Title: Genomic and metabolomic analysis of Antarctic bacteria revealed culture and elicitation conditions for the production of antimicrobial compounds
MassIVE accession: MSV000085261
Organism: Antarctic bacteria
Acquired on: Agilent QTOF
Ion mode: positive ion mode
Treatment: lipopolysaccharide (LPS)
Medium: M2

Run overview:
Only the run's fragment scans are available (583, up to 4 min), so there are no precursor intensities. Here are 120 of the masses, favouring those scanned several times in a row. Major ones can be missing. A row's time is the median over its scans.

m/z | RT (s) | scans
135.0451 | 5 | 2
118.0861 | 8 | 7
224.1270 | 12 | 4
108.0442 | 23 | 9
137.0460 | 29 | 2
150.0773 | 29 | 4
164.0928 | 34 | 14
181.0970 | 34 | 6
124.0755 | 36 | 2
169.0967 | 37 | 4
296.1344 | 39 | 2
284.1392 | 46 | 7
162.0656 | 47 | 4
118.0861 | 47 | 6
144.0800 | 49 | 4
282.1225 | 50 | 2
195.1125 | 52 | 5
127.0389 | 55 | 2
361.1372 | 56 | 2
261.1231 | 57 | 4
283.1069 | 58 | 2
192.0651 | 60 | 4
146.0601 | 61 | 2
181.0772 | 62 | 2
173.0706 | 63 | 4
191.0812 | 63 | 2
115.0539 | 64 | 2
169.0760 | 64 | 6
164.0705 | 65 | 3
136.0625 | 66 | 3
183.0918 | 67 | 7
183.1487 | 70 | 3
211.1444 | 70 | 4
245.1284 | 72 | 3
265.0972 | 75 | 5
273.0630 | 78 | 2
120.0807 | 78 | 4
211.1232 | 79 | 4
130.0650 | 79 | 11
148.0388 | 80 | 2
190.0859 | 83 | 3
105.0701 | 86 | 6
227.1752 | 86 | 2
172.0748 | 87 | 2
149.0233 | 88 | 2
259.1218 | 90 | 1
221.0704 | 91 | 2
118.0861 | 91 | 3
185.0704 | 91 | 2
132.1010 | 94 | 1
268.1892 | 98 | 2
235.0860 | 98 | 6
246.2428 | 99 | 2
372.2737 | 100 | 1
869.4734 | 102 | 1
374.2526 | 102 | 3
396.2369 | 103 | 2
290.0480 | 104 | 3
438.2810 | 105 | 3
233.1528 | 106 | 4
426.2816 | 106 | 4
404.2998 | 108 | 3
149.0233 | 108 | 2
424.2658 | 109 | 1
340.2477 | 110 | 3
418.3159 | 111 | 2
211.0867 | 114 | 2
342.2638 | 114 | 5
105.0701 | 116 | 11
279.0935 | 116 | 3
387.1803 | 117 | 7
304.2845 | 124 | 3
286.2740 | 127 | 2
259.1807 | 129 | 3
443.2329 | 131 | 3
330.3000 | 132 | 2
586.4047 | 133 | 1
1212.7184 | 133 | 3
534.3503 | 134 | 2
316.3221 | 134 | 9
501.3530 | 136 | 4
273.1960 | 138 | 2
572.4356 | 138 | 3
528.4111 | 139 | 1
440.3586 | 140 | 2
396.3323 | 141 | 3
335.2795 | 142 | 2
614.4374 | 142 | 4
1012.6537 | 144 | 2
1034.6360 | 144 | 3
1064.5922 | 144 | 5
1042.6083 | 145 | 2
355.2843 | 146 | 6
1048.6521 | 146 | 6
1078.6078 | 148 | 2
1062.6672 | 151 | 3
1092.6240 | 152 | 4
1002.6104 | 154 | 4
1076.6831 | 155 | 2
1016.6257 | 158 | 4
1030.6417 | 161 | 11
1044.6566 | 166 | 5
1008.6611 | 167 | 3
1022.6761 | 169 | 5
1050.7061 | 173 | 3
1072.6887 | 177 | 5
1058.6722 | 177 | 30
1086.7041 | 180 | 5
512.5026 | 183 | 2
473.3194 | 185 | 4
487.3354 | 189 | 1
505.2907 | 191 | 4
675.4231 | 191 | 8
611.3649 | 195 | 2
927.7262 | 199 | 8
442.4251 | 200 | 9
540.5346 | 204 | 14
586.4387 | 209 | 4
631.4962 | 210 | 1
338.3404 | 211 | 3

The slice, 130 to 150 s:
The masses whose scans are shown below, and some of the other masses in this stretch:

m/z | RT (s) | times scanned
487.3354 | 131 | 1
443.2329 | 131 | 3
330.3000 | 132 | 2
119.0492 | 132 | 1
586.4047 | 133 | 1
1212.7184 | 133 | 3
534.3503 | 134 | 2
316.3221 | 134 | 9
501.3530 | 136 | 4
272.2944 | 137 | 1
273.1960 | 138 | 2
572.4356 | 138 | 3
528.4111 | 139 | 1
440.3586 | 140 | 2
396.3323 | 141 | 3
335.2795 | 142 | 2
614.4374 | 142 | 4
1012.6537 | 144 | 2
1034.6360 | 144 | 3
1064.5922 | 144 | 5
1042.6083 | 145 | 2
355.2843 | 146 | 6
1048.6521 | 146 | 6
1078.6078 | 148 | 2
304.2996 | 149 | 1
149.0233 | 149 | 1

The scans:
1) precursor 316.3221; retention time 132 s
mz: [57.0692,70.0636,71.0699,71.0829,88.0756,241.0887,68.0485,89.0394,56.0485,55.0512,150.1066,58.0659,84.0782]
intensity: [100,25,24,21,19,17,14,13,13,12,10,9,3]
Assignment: Composition C19H42NO2+; not identified further. Confidence 0.98.
Peak assignments: 57.0692: C4H9+

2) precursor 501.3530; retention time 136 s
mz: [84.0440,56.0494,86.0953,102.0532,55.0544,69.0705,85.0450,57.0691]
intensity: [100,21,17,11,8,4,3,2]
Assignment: Composition C26H49N2O7+; not identified further. Confidence 0.94. Likely class: Carboxylic acids and derivatives.
Peak assignments: 55.0544: C4H7+ | 56.0494: C3H6N+ | 69.0705: C5H9+ | 84.0440: C4H6NO+ | 86.0953: C5H12N+ | 102.0532: C4H8NO2+

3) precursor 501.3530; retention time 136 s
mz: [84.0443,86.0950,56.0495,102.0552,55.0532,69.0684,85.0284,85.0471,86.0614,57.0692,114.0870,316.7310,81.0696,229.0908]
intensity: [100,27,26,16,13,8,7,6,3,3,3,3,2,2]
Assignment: Composition C26H49N2O7+; not identified further. Confidence 0.94. Likely class: Carboxylic acids and derivatives.
Peak assignments: 55.0532: C4H7+ | 56.0495: C3H6N+ | 69.0684: C5H9+ | 84.0443: C4H6NO+ | 85.0284: C4H5O2+ | 86.0950: C5H12N+ | 102.0552: C4H8NO2+

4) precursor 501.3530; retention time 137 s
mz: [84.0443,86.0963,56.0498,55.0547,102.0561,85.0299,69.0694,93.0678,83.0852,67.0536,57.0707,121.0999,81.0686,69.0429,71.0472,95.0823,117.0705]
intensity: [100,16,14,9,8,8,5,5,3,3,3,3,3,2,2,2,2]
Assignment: Composition C26H49N2O7+; not identified further. Confidence 0.94. Likely class: Carboxylic acids and derivatives.
Peak assignments: 55.0547: C4H7+ | 56.0498: C3H6N+ | 69.0694: C5H9+ | 84.0443: C4H6NO+ | 86.0963: C5H12N+ | 102.0561: C4H8NO2+

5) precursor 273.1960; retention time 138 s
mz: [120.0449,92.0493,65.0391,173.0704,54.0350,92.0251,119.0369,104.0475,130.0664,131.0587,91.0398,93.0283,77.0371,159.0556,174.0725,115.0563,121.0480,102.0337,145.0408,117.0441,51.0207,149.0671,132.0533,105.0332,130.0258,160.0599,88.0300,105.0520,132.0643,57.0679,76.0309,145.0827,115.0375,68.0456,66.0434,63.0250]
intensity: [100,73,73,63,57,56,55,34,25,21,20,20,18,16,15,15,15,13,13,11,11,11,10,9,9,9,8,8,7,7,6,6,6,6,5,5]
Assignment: Fragments with one fitting formula: 102.0337 C7H4N+, 92.0493 C6H6N+, 65.0391 C5H5+, 54.0350 C3H4N+. Tentative formulas, best first: C17H25N2O+ 0.42.

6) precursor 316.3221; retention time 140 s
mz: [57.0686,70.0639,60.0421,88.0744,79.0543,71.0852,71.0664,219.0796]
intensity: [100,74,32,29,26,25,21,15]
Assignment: Composition C19H42NO2+; not identified further. Confidence 1.00. Likely class: Fatty Acyls.
Peak assignments: 57.0686: C4H9+ | 71.0852: C5H11+ | 79.0543: C6H7+

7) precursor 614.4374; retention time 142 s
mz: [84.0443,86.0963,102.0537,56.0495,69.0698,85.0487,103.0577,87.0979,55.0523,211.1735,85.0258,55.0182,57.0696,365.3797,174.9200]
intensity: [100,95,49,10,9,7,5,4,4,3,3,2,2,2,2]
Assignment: Fragments with one fitting formula: 102.0537 C4H8NO2+, 86.0963 C5H12N+, 84.0443 C4H6NO+, 69.0698 C5H9+, 56.0495 C3H6N+.

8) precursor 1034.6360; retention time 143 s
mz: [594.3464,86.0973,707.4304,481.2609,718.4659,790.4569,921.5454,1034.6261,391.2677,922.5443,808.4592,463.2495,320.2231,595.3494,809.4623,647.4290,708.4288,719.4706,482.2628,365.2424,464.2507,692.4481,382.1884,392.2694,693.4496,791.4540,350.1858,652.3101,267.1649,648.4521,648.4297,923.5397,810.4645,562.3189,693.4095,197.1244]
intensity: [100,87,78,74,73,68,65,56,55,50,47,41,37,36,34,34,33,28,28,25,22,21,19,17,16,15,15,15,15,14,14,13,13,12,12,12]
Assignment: Likely formula C50H89N7O14 ([M+Na]+, ion C50H89N7NaO14+). This ion alone may not settle the call. Confidence 0.85.
Peak assignments: 86.0973: C5H12N+ | 320.2231: C19H30NO3+ | 1034.6261: C50H89N7NaO14+ precursor

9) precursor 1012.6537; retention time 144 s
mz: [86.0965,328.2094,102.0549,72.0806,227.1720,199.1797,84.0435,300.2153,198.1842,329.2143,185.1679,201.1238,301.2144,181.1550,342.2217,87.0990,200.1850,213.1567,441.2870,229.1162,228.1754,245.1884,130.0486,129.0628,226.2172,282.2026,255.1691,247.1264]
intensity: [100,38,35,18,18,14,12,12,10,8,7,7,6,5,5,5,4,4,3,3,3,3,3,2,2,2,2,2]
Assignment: Appears at about the same time as scan 8, and together they fit one molecule, C50H89N7O14, as [M+Na]+ there and [M+H]+ here. That would make the ion C50H90N7O14+.
Peak assignments: 72.0806: C4H10N+ | 84.0435: C4H6NO+ | 86.0965: C5H12N+ | 102.0549: C4H8NO2+ | 198.1842: C12H24NO+ | 199.1797: C11H23N2O+ | 201.1238: C9H17N2O3+

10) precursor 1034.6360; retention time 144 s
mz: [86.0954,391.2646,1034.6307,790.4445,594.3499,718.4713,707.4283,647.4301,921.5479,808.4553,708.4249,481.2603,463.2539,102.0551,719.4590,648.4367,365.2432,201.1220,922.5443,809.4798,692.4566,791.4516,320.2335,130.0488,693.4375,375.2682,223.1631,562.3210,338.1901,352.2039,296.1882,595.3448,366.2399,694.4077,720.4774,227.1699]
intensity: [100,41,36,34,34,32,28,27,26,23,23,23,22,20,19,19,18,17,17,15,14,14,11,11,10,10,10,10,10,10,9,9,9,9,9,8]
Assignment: Likely formula C50H89N7O14 ([M+Na]+, ion C50H89N7NaO14+). This ion alone may not settle the call. Confidence 0.85.
Peak assignments: 86.0954: C5H12N+ | 102.0551: C4H8NO2+ | 130.0488: C5H8NO3+ | 296.1882: C17H22N5+ | 1034.6307: C50H89N7NaO14+ precursor

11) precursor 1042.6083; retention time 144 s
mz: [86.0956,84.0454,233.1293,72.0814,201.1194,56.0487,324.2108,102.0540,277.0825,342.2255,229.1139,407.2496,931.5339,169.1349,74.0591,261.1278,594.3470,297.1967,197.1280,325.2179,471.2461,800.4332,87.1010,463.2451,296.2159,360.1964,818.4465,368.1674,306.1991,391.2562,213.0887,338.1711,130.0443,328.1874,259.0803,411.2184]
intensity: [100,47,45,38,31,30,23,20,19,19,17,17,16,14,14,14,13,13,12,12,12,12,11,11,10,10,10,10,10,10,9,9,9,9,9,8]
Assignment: Fragments with one fitting formula: 102.0540 C4H8NO2+, 86.0956 C5H12N+, 84.0454 C4H6NO+, 74.0591 C3H8NO+, 72.0814 C4H10N+, 56.0487 C3H6N+.

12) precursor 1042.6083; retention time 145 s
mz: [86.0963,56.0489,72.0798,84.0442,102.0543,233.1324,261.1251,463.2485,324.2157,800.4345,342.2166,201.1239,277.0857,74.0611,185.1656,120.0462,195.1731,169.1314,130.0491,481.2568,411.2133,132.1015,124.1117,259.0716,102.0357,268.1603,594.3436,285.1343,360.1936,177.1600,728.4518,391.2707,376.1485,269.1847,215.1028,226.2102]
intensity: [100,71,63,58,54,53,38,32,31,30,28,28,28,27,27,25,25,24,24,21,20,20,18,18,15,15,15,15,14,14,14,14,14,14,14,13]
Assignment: Fragments with one fitting formula: 102.0543 C4H8NO2+, 86.0963 C5H12N+, 74.0611 C3H8NO+, 72.0798 C4H10N+, 56.0489 C3H6N+.

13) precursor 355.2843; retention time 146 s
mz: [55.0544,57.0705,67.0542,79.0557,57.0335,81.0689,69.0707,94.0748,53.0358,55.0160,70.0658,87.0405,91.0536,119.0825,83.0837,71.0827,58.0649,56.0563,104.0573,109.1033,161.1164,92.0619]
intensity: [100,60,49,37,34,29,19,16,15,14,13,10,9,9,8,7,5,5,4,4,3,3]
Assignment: Fragments with one fitting formula: 83.0837 C6H11+, 70.0658 C4H8N+, 69.0707 C5H9+, 67.0542 C5H7+, 57.0705 C4H9+, 57.0335 C3H5O+, 55.0544 C4H7+, 55.0160 C3H3O+.

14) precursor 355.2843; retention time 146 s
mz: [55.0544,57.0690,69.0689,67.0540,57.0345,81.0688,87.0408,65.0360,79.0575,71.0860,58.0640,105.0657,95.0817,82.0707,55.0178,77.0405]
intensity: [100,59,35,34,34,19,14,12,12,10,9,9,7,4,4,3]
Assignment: Likely formula C21H38O4 ([M+H]+, ion C21H39O4+). Confidence 0.70.
Peak assignments: 55.0178: C3H3O+ | 55.0544: C4H7+ | 57.0345: C3H5O+ | 57.0690: C4H9+ | 67.0540: C5H7+ | 69.0689: C5H9+ | 71.0860: C5H11+ | 81.0688: C6H9+

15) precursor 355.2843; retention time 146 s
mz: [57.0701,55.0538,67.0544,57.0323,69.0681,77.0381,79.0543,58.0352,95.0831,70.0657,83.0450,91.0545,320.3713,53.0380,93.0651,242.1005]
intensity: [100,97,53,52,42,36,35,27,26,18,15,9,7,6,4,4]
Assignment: Fragments with one fitting formula: 91.0545 C7H7+, 79.0543 C6H7+, 70.0657 C4H8N+, 69.0681 C5H9+, 67.0544 C5H7+, 57.0701 C4H9+, 57.0323 C3H5O+, 55.0538 C4H7+. Tentative formulas, best first: C22H35N4+ 0.22.

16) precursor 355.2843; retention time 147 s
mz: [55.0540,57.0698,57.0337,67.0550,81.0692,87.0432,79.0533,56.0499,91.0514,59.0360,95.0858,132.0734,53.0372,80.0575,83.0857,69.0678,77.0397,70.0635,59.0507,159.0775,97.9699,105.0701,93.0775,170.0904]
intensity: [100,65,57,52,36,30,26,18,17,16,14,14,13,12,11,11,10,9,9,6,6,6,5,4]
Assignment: Composition C21H39O4+; not identified further. Confidence 1.00.
Peak assignments: 53.0372: C4H5+ | 55.0540: C4H7+ | 57.0337: C3H5O+ | 57.0698: C4H9+ | 67.0550: C5H7+ | 77.0397: C6H5+ | 79.0533: C6H7+ | 81.0692: C6H9+ | 83.0857: C6H11+ | 87.0432: C4H7O2+ | 95.0858: C7H11+ | 105.0701: C8H9+

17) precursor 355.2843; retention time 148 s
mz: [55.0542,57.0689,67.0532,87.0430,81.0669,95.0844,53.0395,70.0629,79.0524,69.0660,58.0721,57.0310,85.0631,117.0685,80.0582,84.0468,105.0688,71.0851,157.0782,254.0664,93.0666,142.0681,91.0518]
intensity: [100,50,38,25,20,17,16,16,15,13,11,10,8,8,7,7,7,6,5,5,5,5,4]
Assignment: Composition C21H39O4+; not identified further. Confidence 1.00.
Peak assignments: 53.0395: C4H5+ | 55.0542: C4H7+ | 57.0689: C4H9+ | 67.0532: C5H7+ | 71.0851: C5H11+ | 79.0524: C6H7+ | 85.0631: C5H9O+ | 87.0430: C4H7O2+ | 95.0844: C7H11+ | 105.0688: C8H9+ | 117.0685: C9H9+

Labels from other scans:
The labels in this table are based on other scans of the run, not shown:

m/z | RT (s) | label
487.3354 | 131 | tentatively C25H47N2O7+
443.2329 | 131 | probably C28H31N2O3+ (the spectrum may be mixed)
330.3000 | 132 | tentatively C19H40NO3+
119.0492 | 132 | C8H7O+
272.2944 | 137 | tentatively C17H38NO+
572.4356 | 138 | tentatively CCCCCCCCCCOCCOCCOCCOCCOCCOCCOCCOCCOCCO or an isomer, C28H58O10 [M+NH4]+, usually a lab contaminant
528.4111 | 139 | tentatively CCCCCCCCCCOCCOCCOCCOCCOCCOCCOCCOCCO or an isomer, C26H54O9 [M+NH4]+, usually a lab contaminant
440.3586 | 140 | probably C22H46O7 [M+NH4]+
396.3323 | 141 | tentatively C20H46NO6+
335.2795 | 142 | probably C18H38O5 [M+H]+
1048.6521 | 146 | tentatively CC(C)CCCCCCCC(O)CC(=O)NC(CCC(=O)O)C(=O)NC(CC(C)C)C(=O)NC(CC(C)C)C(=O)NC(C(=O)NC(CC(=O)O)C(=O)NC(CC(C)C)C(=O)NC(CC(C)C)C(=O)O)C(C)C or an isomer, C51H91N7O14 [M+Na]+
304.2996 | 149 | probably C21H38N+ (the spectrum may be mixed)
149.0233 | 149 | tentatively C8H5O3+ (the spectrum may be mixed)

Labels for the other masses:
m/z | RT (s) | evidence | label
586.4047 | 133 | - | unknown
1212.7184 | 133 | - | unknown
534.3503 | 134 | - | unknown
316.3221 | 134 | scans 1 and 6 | C19H42NO2+
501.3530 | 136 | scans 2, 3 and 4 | C26H49N2O7+
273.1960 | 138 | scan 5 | unknown
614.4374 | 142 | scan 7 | unknown
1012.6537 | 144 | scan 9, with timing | probably [M+H]+ of the molecule that gives 1034.6360 (C50H89N7O14)
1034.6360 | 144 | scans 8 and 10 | probably C50H89N7O14 [M+Na]+
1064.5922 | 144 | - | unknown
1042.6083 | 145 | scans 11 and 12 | unknown
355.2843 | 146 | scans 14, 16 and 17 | probably C21H38O4 [M+H]+
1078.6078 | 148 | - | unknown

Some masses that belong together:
- At 144 s, 2 masses probably come from one molecule, C50H89N7O14: 1034.6360 [M+Na]+ and 1012.6537 [M+H]+.